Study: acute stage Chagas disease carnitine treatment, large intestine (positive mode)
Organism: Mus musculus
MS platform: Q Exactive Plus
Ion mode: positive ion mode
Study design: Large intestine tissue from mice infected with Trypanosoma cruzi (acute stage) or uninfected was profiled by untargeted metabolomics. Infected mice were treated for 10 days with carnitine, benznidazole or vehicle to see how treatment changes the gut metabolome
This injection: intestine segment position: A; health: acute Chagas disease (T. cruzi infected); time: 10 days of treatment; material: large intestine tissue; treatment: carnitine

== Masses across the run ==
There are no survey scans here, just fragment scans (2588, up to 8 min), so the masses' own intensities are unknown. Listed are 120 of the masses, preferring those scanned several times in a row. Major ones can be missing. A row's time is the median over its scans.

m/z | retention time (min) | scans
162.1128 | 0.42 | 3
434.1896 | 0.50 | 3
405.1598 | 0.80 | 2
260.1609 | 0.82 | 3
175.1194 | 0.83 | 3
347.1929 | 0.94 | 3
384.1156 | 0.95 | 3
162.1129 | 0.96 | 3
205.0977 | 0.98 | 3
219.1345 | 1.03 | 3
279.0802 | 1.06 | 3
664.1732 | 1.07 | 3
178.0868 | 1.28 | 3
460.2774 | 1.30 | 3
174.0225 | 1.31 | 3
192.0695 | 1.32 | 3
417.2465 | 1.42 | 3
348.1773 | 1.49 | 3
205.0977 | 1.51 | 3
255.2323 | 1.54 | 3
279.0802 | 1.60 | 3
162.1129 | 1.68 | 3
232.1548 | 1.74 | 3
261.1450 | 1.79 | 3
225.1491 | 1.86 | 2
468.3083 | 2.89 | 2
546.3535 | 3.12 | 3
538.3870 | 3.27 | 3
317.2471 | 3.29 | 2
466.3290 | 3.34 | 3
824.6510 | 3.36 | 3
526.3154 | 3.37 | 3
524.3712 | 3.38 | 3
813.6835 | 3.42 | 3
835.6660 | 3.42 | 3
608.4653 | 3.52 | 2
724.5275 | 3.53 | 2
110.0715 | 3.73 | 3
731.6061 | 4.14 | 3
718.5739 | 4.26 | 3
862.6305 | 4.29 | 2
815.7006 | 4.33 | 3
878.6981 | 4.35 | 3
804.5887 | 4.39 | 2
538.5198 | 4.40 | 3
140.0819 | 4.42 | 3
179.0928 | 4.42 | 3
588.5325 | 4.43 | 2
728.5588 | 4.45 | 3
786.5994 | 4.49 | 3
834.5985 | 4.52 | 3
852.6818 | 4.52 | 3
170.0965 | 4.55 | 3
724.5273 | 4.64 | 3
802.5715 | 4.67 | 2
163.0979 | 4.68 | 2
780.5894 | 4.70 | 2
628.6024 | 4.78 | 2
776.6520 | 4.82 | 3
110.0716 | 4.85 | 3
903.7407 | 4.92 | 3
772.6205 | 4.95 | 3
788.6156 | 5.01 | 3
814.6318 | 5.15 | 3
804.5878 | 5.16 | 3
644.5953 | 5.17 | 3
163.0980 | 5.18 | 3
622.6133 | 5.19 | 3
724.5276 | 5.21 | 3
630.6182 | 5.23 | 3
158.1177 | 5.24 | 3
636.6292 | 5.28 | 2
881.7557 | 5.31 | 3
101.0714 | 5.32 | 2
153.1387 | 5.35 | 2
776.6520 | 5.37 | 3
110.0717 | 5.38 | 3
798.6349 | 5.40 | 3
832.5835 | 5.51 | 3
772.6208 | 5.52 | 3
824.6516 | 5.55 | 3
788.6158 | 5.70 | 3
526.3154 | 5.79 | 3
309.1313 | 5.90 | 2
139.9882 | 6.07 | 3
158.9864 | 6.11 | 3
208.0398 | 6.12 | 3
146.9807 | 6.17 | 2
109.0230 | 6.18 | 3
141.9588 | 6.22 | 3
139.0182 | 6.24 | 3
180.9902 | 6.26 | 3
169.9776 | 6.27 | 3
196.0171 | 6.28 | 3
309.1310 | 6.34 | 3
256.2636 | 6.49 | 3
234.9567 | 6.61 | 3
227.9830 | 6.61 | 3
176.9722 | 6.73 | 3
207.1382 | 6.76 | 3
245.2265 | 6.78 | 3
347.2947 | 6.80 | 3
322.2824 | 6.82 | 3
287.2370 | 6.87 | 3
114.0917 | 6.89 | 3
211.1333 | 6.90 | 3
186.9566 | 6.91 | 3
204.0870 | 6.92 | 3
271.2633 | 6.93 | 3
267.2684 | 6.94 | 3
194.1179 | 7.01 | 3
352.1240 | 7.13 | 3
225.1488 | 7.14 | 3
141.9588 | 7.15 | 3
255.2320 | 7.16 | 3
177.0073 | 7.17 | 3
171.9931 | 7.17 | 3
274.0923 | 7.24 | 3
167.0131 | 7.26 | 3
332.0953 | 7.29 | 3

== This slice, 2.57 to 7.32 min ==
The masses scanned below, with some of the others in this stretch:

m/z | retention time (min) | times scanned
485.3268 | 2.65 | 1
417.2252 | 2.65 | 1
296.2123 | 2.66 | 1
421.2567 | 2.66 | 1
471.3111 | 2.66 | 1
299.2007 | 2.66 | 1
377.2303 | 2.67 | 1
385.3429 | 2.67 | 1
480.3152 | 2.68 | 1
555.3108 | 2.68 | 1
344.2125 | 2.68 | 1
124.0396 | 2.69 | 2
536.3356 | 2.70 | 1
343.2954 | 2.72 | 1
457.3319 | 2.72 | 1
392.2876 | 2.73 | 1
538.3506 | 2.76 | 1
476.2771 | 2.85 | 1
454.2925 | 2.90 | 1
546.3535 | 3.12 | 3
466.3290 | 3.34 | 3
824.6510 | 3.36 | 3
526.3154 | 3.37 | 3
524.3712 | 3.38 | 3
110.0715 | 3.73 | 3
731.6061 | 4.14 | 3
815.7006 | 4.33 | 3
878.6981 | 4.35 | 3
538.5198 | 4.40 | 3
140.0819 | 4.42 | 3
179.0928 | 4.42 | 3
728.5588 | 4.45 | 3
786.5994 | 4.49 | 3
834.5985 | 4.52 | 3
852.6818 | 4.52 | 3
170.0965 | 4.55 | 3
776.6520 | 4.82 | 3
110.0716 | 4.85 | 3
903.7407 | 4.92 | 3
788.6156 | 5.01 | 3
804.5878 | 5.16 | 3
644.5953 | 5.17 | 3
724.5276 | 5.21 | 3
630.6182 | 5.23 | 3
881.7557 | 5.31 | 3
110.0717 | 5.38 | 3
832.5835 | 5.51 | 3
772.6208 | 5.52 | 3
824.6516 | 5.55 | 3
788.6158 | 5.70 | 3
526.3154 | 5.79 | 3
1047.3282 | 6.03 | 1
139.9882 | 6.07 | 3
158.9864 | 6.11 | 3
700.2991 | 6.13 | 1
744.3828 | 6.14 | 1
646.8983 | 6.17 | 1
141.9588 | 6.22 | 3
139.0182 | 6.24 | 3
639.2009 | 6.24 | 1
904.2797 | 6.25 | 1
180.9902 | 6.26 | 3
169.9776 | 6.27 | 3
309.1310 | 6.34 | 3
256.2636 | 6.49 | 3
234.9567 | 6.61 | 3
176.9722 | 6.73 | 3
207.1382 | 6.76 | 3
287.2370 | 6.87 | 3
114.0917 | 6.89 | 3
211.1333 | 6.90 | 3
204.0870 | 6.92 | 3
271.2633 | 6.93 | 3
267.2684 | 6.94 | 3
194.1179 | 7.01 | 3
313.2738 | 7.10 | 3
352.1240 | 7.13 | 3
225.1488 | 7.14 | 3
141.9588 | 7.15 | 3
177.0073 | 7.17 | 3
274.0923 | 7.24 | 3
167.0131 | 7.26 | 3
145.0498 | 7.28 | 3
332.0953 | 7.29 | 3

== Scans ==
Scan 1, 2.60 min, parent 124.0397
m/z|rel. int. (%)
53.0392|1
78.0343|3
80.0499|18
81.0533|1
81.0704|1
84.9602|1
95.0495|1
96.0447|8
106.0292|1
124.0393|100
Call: [M+H]+ of C6H5NO2; best candidate, uncertain: nicotinic acid, O=C(O)c1cccnc1. Confidence 0.66. Class: Pyridines and derivatives.
Ranked candidates for C6H5NO2 [M+H]+:
- 0.66 nicotinic acid, O=C(O)c1cccnc1
- 0.34 other
Peak assignments:
- 78.0343: C5H4N+ (loss of CH2O2)
- 80.0499: C5H6N+ (loss of CO2)
- 96.0447: C5H6NO+ (loss of CO)
- 106.0292: C6H4NO+ (loss of H2O)
- 124.0393: C6H6NO2+ (precursor)

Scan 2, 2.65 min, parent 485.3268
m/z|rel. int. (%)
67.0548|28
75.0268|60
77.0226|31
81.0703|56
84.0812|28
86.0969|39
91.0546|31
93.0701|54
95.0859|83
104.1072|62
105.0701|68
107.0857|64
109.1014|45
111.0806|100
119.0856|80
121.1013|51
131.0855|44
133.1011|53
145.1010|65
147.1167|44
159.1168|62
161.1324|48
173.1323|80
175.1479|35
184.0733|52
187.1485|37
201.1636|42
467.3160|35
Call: Mass differences fit H2O to 467.3160. Low-mass fragments fit 173.1323 C13H17+, 161.1324 C12H17+, 159.1168 C12H15+, 147.1167 C11H15+, 145.1010 C11H13+, 133.1011 C10H13+, 131.0855 C10H11+, 121.1013 C9H13+, 119.0856 C9H11+, 109.1014 C8H13+, 107.0857 C8H11+, 105.0701 C8H9+, 104.1072 C5H14NO+, 95.0859 C7H11+, 93.0701 C7H9+, 91.0546 C7H7+, 86.0969 C5H12N+, 84.0812 C5H10N+, 81.0703 C6H9+, 77.0226 C2H5O3+, 67.0548 C5H7+. Possible markers: 104.1072 (choline), 91.0546 (benzyl or tropylium), 84.0812 (lysine or pipecolate immonium).

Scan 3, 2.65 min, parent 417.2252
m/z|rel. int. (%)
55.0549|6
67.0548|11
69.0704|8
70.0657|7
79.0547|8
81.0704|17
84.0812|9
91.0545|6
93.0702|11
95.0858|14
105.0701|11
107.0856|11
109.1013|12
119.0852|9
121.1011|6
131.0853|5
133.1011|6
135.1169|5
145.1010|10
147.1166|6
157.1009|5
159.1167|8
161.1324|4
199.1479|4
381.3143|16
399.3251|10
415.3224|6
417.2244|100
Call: Low-mass fragments fit 161.1324 C12H17+, 159.1167 C12H15+, 157.1009 C12H13+, 147.1166 C11H15+, 145.1010 C11H13+, 135.1169 C10H15+, 133.1011 C10H13+, 131.0853 C10H11+, 121.1011 C9H13+, 119.0852 C9H11+, 109.1013 C8H13+, 107.0856 C8H11+, 105.0701 C8H9+, 95.0858 C7H11+, 93.0702 C7H9+, 91.0545 C7H7+, 84.0812 C5H10N+, 81.0704 C6H9+, 79.0547 C6H7+, 70.0657 C4H8N+, 69.0704 C5H9+, 67.0548 C5H7+, 55.0549 C4H7+. Possible markers: 91.0545 (benzyl or tropylium), 84.0812 (lysine or pipecolate immonium), 70.0657 (proline immonium).

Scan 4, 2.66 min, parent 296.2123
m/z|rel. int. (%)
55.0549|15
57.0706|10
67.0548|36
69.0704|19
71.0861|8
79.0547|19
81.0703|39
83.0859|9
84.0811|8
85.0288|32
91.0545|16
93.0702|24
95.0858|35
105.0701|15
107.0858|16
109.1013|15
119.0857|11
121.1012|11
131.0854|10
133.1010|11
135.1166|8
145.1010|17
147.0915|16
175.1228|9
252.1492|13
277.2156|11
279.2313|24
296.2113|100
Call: Low-mass fragments fit 147.0915 C9H11N2+, 145.1010 C11H13+, 135.1166 C10H15+, 133.1010 C10H13+, 131.0854 C10H11+, 121.1012 C9H13+, 119.0857 C9H11+, 109.1013 C8H13+, 107.0858 C8H11+, 105.0701 C8H9+, 95.0858 C7H11+, 93.0702 C7H9+, 91.0545 C7H7+, 85.0288 C4H5O2+, 84.0811 C5H10N+, 83.0859 C6H11+, 81.0703 C6H9+, 79.0547 C6H7+, 71.0861 C5H11+, 69.0704 C5H9+, 67.0548 C5H7+, 57.0706 C4H9+, 55.0549 C4H7+. Possible markers: 91.0545 (benzyl or tropylium), 84.0811 (lysine or pipecolate immonium). Candidate ion formulas, none certain: C19H26N3+, score 0.47.

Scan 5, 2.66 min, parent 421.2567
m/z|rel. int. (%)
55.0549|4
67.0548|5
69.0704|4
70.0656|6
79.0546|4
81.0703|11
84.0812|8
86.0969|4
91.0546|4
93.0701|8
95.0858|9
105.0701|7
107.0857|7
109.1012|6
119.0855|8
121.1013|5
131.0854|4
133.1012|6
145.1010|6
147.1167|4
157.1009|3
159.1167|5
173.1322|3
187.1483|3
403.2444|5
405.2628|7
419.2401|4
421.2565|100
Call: Low-mass fragments fit 173.1322 C13H17+, 159.1167 C12H15+, 157.1009 C12H13+, 147.1167 C11H15+, 145.1010 C11H13+, 133.1012 C10H13+, 131.0854 C10H11+, 121.1013 C9H13+, 119.0855 C9H11+, 109.1012 C8H13+, 107.0857 C8H11+, 105.0701 C8H9+, 95.0858 C7H11+, 93.0701 C7H9+, 91.0546 C7H7+, 86.0969 C5H12N+, 84.0812 C5H10N+, 81.0703 C6H9+, 79.0546 C6H7+, 70.0656 C4H8N+, 69.0704 C5H9+, 67.0548 C5H7+, 55.0549 C4H7+. Possible markers: 91.0546 (benzyl or tropylium), 86.0969 (leucine or isoleucine immonium), 84.0812 (lysine or pipecolate immonium). Candidate ion formulas, none certain: C19H37N2O8+, score 0.20.

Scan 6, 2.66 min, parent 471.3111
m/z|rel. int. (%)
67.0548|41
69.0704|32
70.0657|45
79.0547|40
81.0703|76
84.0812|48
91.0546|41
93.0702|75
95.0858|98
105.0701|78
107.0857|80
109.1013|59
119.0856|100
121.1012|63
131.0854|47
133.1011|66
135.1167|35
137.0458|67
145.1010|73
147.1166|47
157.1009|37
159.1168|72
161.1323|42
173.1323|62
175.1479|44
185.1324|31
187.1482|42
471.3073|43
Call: Low-mass fragments fit 173.1323 C13H17+, 161.1323 C12H17+, 159.1168 C12H15+, 157.1009 C12H13+, 147.1166 C11H15+, 145.1010 C11H13+, 135.1167 C10H15+, 133.1011 C10H13+, 131.0854 C10H11+, 121.1012 C9H13+, 119.0856 C9H11+, 109.1013 C8H13+, 107.0857 C8H11+, 105.0701 C8H9+, 95.0858 C7H11+, 93.0702 C7H9+, 91.0546 C7H7+, 84.0812 C5H10N+, 81.0703 C6H9+, 79.0547 C6H7+, 70.0657 C4H8N+, 69.0704 C5H9+, 67.0548 C5H7+. Possible markers: 91.0546 (benzyl or tropylium), 84.0812 (lysine or pipecolate immonium), 70.0657 (proline immonium).

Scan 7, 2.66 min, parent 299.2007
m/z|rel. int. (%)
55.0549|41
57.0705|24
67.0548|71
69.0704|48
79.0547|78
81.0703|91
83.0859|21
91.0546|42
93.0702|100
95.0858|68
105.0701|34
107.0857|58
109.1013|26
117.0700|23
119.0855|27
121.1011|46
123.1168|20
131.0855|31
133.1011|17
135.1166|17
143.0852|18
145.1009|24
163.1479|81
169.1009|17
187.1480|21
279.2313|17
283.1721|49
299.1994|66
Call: Low-mass fragments fit 169.1009 C13H13+, 163.1479 C12H19+, 145.1009 C11H13+, 143.0852 C11H11+, 135.1166 C10H15+, 133.1011 C10H13+, 131.0855 C10H11+, 123.1168 C9H15+, 121.1011 C9H13+, 119.0855 C9H11+, 117.0700 C9H9+, 109.1013 C8H13+, 107.0857 C8H11+, 105.0701 C8H9+, 95.0858 C7H11+, 93.0702 C7H9+, 91.0546 C7H7+, 83.0859 C6H11+, 81.0703 C6H9+, 79.0547 C6H7+, 69.0704 C5H9+, 67.0548 C5H7+, 57.0705 C4H9+, 55.0549 C4H7+. Possible markers: 91.0546 (benzyl or tropylium).

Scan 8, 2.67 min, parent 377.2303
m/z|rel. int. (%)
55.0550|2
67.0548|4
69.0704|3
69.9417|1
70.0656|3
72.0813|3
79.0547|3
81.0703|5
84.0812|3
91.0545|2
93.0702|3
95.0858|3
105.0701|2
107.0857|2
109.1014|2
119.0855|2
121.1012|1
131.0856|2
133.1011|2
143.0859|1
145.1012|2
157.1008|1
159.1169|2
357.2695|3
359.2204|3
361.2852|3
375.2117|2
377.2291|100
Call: Mass differences fit H2O to 359.2204. Low-mass fragments fit 159.1169 C12H15+, 157.1008 C12H13+, 145.1012 C11H13+, 143.0859 C11H11+, 133.1011 C10H13+, 131.0856 C10H11+, 121.1012 C9H13+, 119.0855 C9H11+, 109.1014 C8H13+, 107.0857 C8H11+, 105.0701 C8H9+, 95.0858 C7H11+, 93.0702 C7H9+, 91.0545 C7H7+, 84.0812 C5H10N+, 81.0703 C6H9+, 79.0547 C6H7+, 72.0813 C4H10N+, 70.0656 C4H8N+, 69.0704 C5H9+, 67.0548 C5H7+, 55.0550 C4H7+. Possible markers: 91.0545 (benzyl or tropylium), 84.0812 (lysine or pipecolate immonium), 70.0656 (proline immonium). Candidate ion formulas, none certain: C17H33N2O7+, score 0.49.

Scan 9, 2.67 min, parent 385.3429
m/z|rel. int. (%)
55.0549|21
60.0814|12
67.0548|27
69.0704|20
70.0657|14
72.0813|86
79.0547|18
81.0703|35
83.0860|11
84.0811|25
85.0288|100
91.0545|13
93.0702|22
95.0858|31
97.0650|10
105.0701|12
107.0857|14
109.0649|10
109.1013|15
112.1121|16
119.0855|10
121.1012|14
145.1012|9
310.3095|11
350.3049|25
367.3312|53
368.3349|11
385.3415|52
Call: Likely formula C22H44N2O3 ([M+H]+, ion C22H45N2O3+). Confidence 0.93. Class: Fatty Acyls.
Peak assignments:
- 55.0549: C4H7+
- 60.0814: C3H10N+
- 67.0548: C5H7+
- 69.0704: C5H9+
- 70.0657: C4H8N+
- 72.0813: C4H10N+
- 79.0547: C6H7+
- 81.0703: C6H9+
- 83.0860: C6H11+
- 84.0811: C5H10N+
- 85.0288: C4H5O2+
- 91.0545: C7H7+
- 93.0702: C7H9+
- 95.0858: C7H11+
- 97.0650: C6H9O+
- 105.0701: C8H9+
- 107.0857: C8H11+
- 109.0649: C7H9O+
- 109.1013: C8H13+
- 112.1121: C7H14N+
- 119.0855: C9H11+
- 121.1012: C9H13+
- 145.1012: C11H13+
- 310.3095: C20H40NO+ (loss of C2H5NO2)
- 350.3049: C22H40NO2+ (loss of H2O + NH3)
- 367.3312: C22H43N2O2+ (loss of H2O)
- 385.3415: C22H45N2O3+ (precursor)

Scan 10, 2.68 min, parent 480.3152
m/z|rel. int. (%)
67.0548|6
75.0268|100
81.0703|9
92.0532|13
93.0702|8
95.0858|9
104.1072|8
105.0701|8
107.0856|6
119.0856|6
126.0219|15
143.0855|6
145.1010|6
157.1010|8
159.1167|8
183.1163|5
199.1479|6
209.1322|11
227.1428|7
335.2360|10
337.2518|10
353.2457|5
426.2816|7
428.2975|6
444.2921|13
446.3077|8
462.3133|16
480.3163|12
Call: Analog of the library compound (CSCCNC1CCC2(C)C(C1)CC(O)C1C2CC(O)C2(C)C(C(C)CCC(=O)O)CCC12); mass difference -2.0157, -H2. 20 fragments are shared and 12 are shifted. That gives C27H45NO4S ([M+H]+). Treat the relationship as a lead only.
Peak assignments:
- 67.0548: C5H7+
- 75.0268: C3H7S+
- 81.0703: C6H9+
- 92.0532: C3H10NS+
- 93.0702: C7H9+
- 95.0858: C7H11+
- 105.0701: C8H9+
- 107.0856: C8H11+
- 119.0856: C9H11+
- 143.0855: C11H11+
- 145.1010: C11H13+
- 157.1010: C12H13+
- 159.1167: C12H15+
- 183.1163: C14H15+
- 199.1479: C15H19+
- 209.1322: C16H17+
- 227.1428: C16H19O+
- 335.2360: C24H31O+
- 337.2518: C24H33O+
- 444.2921: C27H42NO2S+ (loss of 2 H2O)
- 480.3163: C27H46NO4S+ (precursor)

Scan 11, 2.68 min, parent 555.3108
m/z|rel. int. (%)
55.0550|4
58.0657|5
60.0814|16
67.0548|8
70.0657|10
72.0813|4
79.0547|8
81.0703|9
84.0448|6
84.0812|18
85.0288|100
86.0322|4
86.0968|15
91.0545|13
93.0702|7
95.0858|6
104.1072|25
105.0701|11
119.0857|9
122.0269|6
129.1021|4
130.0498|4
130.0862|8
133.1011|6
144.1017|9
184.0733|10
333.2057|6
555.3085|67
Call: Best ion formula, uncertain: C26H48N2NaO7S+. This ion alone may not settle the call. Confidence 0.68.
Peak assignments:
- 55.0550: C4H7+
- 58.0657: C3H8N+
- 60.0814: C3H10N+
- 67.0548: C5H7+
- 70.0657: C4H8N+
- 72.0813: C4H10N+
- 79.0547: C6H7+
- 81.0703: C6H9+
- 84.0448: C4H6NO+
- 84.0812: C5H10N+
- 85.0288: C4H5O2+
- 86.0968: C5H12N+
- 91.0545: C7H7+
- 93.0702: C7H9+
- 95.0858: C7H11+
- 104.1072: C5H14NO+
- 105.0701: C8H9+
- 119.0857: C9H11+
- 122.0269: C3H8NO2S+
- 129.1021: C6H13N2O+
- 130.0498: C5H8NO3+
- 130.0862: C6H12NO2+
- 133.1011: C10H13+
- 144.1017: C7H14NO2+
- 333.2057: C18H30NaO4+
- 555.3085: C26H48N2NaO7S+ (precursor)

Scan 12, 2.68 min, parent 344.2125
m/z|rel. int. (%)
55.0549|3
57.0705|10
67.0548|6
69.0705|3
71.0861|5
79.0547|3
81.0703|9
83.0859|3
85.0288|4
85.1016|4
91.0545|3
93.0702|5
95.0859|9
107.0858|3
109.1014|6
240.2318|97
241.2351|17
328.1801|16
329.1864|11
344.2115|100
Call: Best ion formula, uncertain: C23H26N3+. A better scan would help confirm this.

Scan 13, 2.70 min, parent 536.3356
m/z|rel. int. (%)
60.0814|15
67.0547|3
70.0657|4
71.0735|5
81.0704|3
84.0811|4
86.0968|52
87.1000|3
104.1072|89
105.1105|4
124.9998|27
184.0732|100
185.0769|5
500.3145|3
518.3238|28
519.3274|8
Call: Likely formula C26H50NO8P ([M+H]+, ion C26H51NO8P+). Confidence 0.97. Class: Glycerophospholipids.
Peak assignments:
- 60.0814: C3H10N+
- 70.0657: C4H8N+
- 86.0968: C5H12N+
- 104.1072: C5H14NO+
- 124.9998: C2H6O4P+
- 184.0732: C5H15NO4P+
- 518.3238: C26H49NO7P+ (loss of H2O)

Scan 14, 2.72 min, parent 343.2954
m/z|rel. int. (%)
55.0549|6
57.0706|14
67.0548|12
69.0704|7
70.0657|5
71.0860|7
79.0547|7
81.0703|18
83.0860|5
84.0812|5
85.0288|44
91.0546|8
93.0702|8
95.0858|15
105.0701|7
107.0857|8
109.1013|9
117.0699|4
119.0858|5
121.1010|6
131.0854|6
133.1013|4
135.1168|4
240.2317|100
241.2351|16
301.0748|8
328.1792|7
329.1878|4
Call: Likely Lauramidopropyl betaine, CCCCCCCCCCCC(=O)NCCC[N+](C)(C)CC(=O)[O-] or a close isomer (C19H39N2O3, [M]+). Confidence 0.89. Class: Carboxylic acids and derivatives.
Peak assignments:
- 55.0549: C4H7+
- 57.0706: C4H9+
- 67.0548: C5H7+
- 69.0704: C5H9+
- 70.0657: C4H8N+
- 71.0860: C5H11+
- 79.0547: C6H7+
- 81.0703: C6H9+
- 83.0860: C6H11+
- 84.0812: C5H10N+
- 85.0288: C4H5O2+
- 91.0546: C7H7+
- 93.0702: C7H9+
- 95.0858: C7H11+
- 105.0701: C8H9+
- 107.0857: C8H11+
- 109.1013: C8H13+
- 117.0699: C9H9+
- 119.0858: C9H11+
- 121.1010: C9H13+
- 131.0854: C10H11+
- 135.1168: C10H15+
- 240.2317: C15H30NO+ (loss of C4H9NO2)

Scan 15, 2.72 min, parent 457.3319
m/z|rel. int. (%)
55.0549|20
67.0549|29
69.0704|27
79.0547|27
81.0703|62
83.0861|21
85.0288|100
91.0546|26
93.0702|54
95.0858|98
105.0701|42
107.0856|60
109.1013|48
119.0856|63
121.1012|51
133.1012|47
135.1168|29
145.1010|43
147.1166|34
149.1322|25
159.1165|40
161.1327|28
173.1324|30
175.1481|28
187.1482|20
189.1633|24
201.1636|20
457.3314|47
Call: Low-mass fragments fit 173.1324 C13H17+, 161.1327 C12H17+, 159.1165 C12H15+, 149.1322 C11H17+, 147.1166 C11H15+, 145.1010 C11H13+, 135.1168 C10H15+, 133.1012 C10H13+, 121.1012 C9H13+, 119.0856 C9H11+, 109.1013 C8H13+, 107.0856 C8H11+, 105.0701 C8H9+, 95.0858 C7H11+, 93.0702 C7H9+, 91.0546 C7H7+, 85.0288 C4H5O2+, 83.0861 C6H11+, 81.0703 C6H9+, 79.0547 C6H7+, 69.0704 C5H9+, 67.0549 C5H7+, 55.0549 C4H7+. Possible markers: 91.0546 (benzyl or tropylium).

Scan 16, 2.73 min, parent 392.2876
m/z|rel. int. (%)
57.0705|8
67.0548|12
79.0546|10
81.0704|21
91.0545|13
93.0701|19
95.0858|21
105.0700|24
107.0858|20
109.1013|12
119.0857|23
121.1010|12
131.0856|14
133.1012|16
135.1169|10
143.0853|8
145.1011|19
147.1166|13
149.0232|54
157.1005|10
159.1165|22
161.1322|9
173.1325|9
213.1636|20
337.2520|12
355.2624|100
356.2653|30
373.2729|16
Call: Likely formula C24H38O4 ([M+H]+, ion C24H39O4+). The selected precursor is its M+1 isotope peak. Confidence 0.72.

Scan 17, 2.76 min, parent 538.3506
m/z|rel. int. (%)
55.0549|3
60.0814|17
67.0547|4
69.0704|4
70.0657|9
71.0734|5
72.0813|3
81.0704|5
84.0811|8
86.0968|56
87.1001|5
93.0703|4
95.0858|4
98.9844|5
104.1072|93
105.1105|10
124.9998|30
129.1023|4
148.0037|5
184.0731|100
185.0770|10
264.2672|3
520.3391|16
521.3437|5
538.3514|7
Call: Likely the lipid LPC 18:1;O (C26H52NO8P, [M+H]+). Confidence 0.87.
Peak assignments:
- 60.0814: C3H10N+
- 67.0547: C5H7+
- 70.0657: C4H8N+
- 81.0704: C6H9+
- 84.0811: C5H10N+
- 86.0968: C5H12N+
- 93.0703: C7H9+
- 95.0858: C7H11+
- 98.9844: H4O4P+
- 104.1072: C5H14NO+
- 124.9998: C2H6O4P+
- 184.0731: C5H15NO4P+
- 520.3391: C26H51NO7P+ (loss of H2O)
- 538.3514: C26H53NO8P+ (precursor)

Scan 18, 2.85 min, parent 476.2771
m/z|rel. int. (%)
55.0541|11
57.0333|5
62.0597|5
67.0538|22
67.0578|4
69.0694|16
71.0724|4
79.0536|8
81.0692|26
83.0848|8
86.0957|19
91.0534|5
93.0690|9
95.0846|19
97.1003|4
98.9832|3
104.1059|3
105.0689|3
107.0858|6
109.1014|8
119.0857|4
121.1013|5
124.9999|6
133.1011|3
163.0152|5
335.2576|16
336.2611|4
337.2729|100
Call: Likely formula C23H42NO7P ([M+H]+, ion C23H43NO7P+). Confidence 0.96. Class: Glycerophospholipids.
Peak assignments:
- 55.0541: C4H7+
- 57.0333: C3H5O+
- 62.0597: C2H8NO+
- 67.0538: C5H7+
- 69.0694: C5H9+
- 79.0536: C6H7+
- 81.0692: C6H9+
- 83.0848: C6H11+
- 86.0957: C5H12N+
- 107.0858: C8H11+
- 109.1014: C8H13+
- 121.1013: C9H13+
- 124.9999: C2H6O4P+
- 163.0152: C5H8O4P+
- 335.2576: C21H35O3+ (loss of C2H8NO4P)
- 337.2729: C21H37O3+ (loss of C2H6NO4P)

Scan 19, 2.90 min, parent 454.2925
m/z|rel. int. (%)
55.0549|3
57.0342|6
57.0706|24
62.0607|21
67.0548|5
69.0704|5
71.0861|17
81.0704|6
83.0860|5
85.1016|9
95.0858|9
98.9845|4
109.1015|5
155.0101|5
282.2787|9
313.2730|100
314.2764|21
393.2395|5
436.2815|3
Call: Level 3: LPE 16:0 | C21H44NO7P | [M+H]+. The spectrum gives chain length, not branching or attachment site.
Peak assignments:
- 57.0342: C3H5O+
- 57.0706: C4H9+
- 62.0607: C2H8NO+
- 67.0548: C5H7+
- 69.0704: C5H9+
- 71.0861: C5H11+
- 81.0704: C6H9+
- 83.0860: C6H11+
- 85.1016: C6H13+
- 95.0858: C7H11+
- 98.9845: H4O4P+
- 109.1015: C8H13+
- 155.0101: C3H8O5P+
- 282.2787: C18H36NO+ (loss of C3H9O6P)
- 313.2730: C19H37O3+ (loss of C2H8NO4P)
- 393.2395: C19H38O6P+ (loss of C2H7NO)

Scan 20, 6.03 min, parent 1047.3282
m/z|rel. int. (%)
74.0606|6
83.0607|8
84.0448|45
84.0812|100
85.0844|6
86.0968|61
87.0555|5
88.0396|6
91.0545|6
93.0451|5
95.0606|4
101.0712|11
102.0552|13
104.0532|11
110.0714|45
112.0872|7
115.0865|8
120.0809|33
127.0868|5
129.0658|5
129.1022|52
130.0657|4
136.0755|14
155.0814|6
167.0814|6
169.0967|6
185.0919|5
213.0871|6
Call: Low-mass fragments fit 129.0658 C5H9N2O2+, 120.0809 C8H10N+, 115.0865 C5H11N2O+, 102.0552 C4H8NO2+, 101.0712 C4H9N2O+, 91.0545 C7H7+, 88.0396 C3H6NO2+, 86.0968 C5H12N+, 84.0812 C5H10N+, 84.0448 C4H6NO+, 83.0607 C4H7N2+, 74.0606 C3H8NO+. Possible markers: 120.0809 (phenylalanine immonium), 86.0968 (leucine or isoleucine immonium), 84.0812 (lysine or pipecolate immonium).

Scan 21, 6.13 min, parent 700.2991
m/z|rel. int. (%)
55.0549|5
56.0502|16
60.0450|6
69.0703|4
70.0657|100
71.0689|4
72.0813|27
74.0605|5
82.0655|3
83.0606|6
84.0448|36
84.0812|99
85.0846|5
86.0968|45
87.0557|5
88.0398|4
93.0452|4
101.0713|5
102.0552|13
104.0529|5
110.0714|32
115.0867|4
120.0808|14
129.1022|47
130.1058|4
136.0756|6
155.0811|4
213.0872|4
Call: Low-mass fragments fit 120.0808 C8H10N+, 110.0714 C5H8N3+, 102.0552 C4H8NO2+, 86.0968 C5H12N+, 84.0812 C5H10N+, 84.0448 C4H6NO+, 83.0606 C4H7N2+, 74.0605 C3H8NO+, 72.0813 C4H10N+, 70.0657 C4H8N+, 60.0450 C2H6NO+, 56.0502 C3H6N+. Possible markers: 110.0714 (histidine immonium), 86.0968 (leucine or isoleucine immonium), 84.0812 (lysine or pipecolate immonium). Candidate ion formulas, none certain: C24H50N3O20+, score 0.20.

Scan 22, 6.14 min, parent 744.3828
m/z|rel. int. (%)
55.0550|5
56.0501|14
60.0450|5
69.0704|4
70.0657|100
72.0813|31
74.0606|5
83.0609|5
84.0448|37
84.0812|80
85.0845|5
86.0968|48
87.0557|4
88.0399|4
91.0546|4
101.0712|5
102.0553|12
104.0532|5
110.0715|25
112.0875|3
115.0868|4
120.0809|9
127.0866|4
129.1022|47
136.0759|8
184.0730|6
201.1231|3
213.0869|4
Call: Low-mass fragments fit 120.0809 C8H10N+, 102.0553 C4H8NO2+, 86.0968 C5H12N+, 84.0812 C5H10N+, 84.0448 C4H6NO+, 74.0606 C3H8NO+, 72.0813 C4H10N+, 70.0657 C4H8N+, 56.0501 C3H6N+, 55.0550 C4H7+. Possible markers: 84.0812 (lysine or pipecolate immonium), 84.0448 (glutamate or glutamine fragment), 70.0657 (proline immonium).

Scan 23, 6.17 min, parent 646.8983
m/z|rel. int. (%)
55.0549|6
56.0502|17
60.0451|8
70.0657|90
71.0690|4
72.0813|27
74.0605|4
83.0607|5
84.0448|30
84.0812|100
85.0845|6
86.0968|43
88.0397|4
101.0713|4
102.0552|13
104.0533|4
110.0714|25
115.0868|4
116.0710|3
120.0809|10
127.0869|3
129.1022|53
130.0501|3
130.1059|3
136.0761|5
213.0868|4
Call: Low-mass fragments fit 120.0809 C8H10N+, 102.0552 C4H8NO2+, 86.0968 C5H12N+, 84.0812 C5H10N+, 84.0448 C4H6NO+, 72.0813 C4H10N+, 70.0657 C4H8N+, 60.0451 C2H6NO+, 56.0502 C3H6N+, 55.0549 C4H7+. Possible markers: 86.0968 (leucine or isoleucine immonium), 84.0812 (lysine or pipecolate immonium), 84.0448 (glutamate or glutamine fragment).

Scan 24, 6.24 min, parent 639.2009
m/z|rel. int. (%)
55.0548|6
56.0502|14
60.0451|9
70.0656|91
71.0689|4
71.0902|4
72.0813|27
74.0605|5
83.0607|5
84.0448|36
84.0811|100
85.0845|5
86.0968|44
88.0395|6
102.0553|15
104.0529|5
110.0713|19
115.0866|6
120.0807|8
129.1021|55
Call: Low-mass fragments fit 120.0807 C8H10N+, 115.0866 C5H11N2O+, 110.0713 C5H8N3+, 102.0553 C4H8NO2+, 88.0395 C3H6NO2+, 86.0968 C5H12N+, 84.0811 C5H10N+, 84.0448 C4H6NO+, 83.0607 C4H7N2+, 74.0605 C3H8NO+, 72.0813 C4H10N+, 70.0656 C4H8N+, 60.0451 C2H6NO+, 56.0502 C3H6N+, 55.0548 C4H7+. Possible markers: 110.0713 (histidine immonium), 86.0968 (leucine or isoleucine immonium), 84.0811 (lysine or pipecolate immonium).

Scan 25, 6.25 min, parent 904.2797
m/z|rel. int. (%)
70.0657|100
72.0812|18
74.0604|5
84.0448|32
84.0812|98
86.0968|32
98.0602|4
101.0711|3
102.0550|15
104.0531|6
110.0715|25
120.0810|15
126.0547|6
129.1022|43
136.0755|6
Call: Low-mass fragments fit 120.0810 C8H10N+, 102.0550 C4H8NO2+, 86.0968 C5H12N+, 84.0812 C5H10N+, 84.0448 C4H6NO+, 74.0604 C3H8NO+, 72.0812 C4H10N+, 70.0657 C4H8N+. Possible markers: 86.0968 (leucine or isoleucine immonium), 84.0812 (lysine or pipecolate immonium), 84.0448 (glutamate or glutamine fragment).

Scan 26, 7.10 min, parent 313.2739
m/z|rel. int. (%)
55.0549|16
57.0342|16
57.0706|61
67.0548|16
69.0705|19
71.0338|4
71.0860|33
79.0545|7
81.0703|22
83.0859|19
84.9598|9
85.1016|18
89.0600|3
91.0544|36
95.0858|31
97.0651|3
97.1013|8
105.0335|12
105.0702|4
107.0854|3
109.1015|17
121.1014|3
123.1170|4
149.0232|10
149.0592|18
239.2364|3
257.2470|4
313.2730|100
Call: Composition C19H37O3+; not identified further. Confidence 1.00. Class: Glycerolipids.
Peak assignments:
- 55.0549: C4H7+
- 57.0342: C3H5O+
- 57.0706: C4H9+
- 67.0548: C5H7+
- 69.0705: C5H9+
- 71.0860: C5H11+
- 79.0545: C6H7+
- 81.0703: C6H9+
- 83.0859: C6H11+
- 85.1016: C6H13+
- 91.0544: C7H7+
- 95.0858: C7H11+
- 97.0651: C6H9O+
- 97.1013: C7H13+
- 105.0702: C8H9+
- 107.0854: C8H11+
- 109.1015: C8H13+
- 121.1014: C9H13+
- 123.1170: C9H15+ (loss of C10H22O3)
- 239.2364: C16H31O+ (loss of C3H6O2)
- 257.2470: C16H33O2+ (loss of C3H4O)
- 313.2730: C19H37O3+ (precursor)

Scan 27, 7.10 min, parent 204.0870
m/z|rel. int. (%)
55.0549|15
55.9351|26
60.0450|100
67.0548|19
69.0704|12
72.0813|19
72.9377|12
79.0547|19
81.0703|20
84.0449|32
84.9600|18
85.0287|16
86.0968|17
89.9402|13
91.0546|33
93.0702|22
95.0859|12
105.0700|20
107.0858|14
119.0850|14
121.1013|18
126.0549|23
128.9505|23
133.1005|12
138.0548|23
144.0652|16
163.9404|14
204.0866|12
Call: Composition C8H14NO5+; not identified further. Confidence 0.90.
Ranked candidates:
- 0.12 N-acetylglucosamine, CC(=O)NC1C(O)OC(CO)C(O)C1O as [M+H-H2O]+
- 0.08 N-Acetyl-glucopyranosylamine, CC(=O)NC1OC(CO)C(O)C(O)C1O as [M+H-H2O]+
- 0.05 CC1=NC2C(O1)OC(CO)C(O)C2O as [M+H]+
- 0.75 other
Peak assignments:
- 55.0549: C4H7+ (loss of C4H7NO5)
- 60.0450: C2H6NO+ (loss of C6H8O4)
- 67.0548: C5H7+ (loss of C3H7NO5)
- 69.0704: C5H9+ (loss of C3H5NO5)
- 72.0813: C4H10N+ (loss of C4H4O5)
- 79.0547: C6H7+ (loss of C2H7NO5)
- 81.0703: C6H9+ (loss of C2H5NO5)
- 84.0449: C4H6NO+ (loss of C4H8O4)
- 85.0287: C4H5O2+ (loss of C4H9NO3)
- 86.0968: C5H12N+ (loss of C3H2O5)
- 91.0546: C7H7+
- 93.0702: C7H9+ (loss of CH5NO5)
- 95.0859: C7H11+ (loss of CH3NO5)
- 126.0549: C6H8NO2+ (loss of C2H6O3)
- 138.0548: C7H8NO2+
- 144.0652: C6H10NO3+ (loss of C2H4O2)
- 204.0866: C8H14NO5+ (precursor)

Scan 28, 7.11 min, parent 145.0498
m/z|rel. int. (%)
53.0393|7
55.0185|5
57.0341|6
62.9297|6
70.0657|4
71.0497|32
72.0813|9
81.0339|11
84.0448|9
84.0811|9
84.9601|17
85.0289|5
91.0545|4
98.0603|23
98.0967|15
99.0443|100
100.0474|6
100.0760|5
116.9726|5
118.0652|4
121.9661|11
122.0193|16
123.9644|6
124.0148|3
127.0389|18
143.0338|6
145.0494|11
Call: Composition C6H9O4+; not identified further. Confidence 1.00.
Peak assignments:
- 53.0393: C4H5+ (loss of C2H4O4)
- 55.0185: C3H3O+ (loss of C3H6O3)
- 57.0341: C3H5O+ (loss of C3H4O3)
- 71.0497: C4H7O+ (loss of C2H2O3)
- 81.0339: C5H5O+ (loss of CH2O2 + H2O)
- 85.0289: C4H5O2+ (loss of C2H4O2)
- 99.0443: C5H7O2+ (loss of CH2O2)
- 127.0389: C6H7O3+ (loss of H2O)
- 145.0494: C6H9O4+ (precursor)

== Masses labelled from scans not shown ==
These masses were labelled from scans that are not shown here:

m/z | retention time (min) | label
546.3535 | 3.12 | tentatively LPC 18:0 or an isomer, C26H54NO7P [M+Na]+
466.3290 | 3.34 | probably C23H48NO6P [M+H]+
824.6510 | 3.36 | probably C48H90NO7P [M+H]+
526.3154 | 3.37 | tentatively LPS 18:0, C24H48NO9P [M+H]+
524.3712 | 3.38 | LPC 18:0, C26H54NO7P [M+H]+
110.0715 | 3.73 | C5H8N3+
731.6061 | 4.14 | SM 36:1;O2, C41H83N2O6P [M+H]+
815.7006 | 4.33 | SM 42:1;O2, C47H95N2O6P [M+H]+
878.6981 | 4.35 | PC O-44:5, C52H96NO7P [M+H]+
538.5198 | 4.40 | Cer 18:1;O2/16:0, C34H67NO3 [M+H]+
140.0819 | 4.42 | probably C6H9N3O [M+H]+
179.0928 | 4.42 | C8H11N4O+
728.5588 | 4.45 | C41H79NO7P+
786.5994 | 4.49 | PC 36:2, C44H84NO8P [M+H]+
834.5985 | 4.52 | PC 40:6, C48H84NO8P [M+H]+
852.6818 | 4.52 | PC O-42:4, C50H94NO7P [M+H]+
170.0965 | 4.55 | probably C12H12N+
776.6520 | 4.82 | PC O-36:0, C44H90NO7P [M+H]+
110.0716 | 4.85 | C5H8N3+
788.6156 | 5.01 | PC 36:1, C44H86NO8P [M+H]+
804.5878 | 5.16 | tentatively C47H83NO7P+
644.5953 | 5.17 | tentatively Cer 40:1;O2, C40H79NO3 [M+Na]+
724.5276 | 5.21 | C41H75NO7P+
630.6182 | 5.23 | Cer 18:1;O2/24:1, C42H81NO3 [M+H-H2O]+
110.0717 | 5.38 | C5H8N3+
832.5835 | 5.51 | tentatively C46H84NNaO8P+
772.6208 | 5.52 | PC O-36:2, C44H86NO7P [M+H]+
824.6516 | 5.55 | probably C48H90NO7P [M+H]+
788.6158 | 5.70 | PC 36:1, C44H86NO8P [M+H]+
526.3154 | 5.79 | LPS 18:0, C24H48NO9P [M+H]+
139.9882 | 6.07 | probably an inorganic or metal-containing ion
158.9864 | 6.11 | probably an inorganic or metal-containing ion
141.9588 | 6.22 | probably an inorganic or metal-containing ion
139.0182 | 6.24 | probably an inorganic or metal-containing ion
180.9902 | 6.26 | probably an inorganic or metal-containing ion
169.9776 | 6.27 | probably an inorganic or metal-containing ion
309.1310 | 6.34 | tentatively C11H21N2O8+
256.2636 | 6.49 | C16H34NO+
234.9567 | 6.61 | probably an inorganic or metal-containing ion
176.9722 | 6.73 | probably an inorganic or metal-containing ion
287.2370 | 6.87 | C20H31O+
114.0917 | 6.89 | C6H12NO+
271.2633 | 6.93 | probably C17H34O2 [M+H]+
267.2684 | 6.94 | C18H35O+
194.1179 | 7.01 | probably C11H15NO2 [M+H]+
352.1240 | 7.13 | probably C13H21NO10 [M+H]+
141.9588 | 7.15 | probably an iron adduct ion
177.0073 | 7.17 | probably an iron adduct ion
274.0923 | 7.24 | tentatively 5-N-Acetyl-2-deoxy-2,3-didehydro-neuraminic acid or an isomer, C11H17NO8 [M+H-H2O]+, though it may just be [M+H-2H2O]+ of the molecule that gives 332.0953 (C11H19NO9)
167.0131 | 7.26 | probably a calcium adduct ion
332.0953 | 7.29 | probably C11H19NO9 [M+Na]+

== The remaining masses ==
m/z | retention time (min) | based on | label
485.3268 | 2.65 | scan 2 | unassigned
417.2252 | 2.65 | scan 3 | unassigned
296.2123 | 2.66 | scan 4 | unassigned
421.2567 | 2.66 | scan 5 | unassigned
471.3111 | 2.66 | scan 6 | unassigned
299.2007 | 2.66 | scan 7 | unassigned
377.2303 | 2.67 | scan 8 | unassigned
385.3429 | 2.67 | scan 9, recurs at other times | probably C22H44N2O3 [M+H]+ (perhaps background, or a peak's tail)
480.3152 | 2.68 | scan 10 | probably C27H45NO4S [M+H]+
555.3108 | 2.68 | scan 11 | tentatively C26H48N2NaO7S+
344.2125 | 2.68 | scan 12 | tentatively C23H26N3+
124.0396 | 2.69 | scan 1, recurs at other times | tentatively nicotinic acid, C6H5NO2 [M+H]+ (perhaps background, or a peak's tail)
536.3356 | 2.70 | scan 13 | probably C26H50NO8P [M+H]+
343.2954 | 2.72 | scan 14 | likely Lauramidopropyl betaine or an isomer, C19H39N2O3 [M]+, usually a lab contaminant
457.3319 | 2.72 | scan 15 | unassigned
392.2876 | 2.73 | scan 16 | perhaps an isotope peak of C24H39O4+
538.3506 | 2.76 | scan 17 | likely LPC 18:1;O, C26H52NO8P [M+H]+
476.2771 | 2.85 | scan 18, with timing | probably C23H42NO7P [M+H]+, though it may just be [M+Na]+ of the molecule that gives 454.2925 (LPE 16:0)
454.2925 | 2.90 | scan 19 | LPE 16:0, C21H44NO7P [M+H]+
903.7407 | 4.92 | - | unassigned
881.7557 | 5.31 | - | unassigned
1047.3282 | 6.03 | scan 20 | unassigned
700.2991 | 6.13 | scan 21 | unassigned
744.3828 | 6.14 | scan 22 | unassigned
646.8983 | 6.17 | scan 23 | unassigned
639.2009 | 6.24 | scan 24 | unassigned
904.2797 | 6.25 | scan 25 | unassigned
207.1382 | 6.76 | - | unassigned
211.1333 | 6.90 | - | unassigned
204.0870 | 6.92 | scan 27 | C8H14NO5+
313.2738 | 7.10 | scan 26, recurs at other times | C19H37O3+ (perhaps background, or a peak's tail)
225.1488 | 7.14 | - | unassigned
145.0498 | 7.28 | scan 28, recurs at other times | C6H9O4+ (perhaps background, or a peak's tail)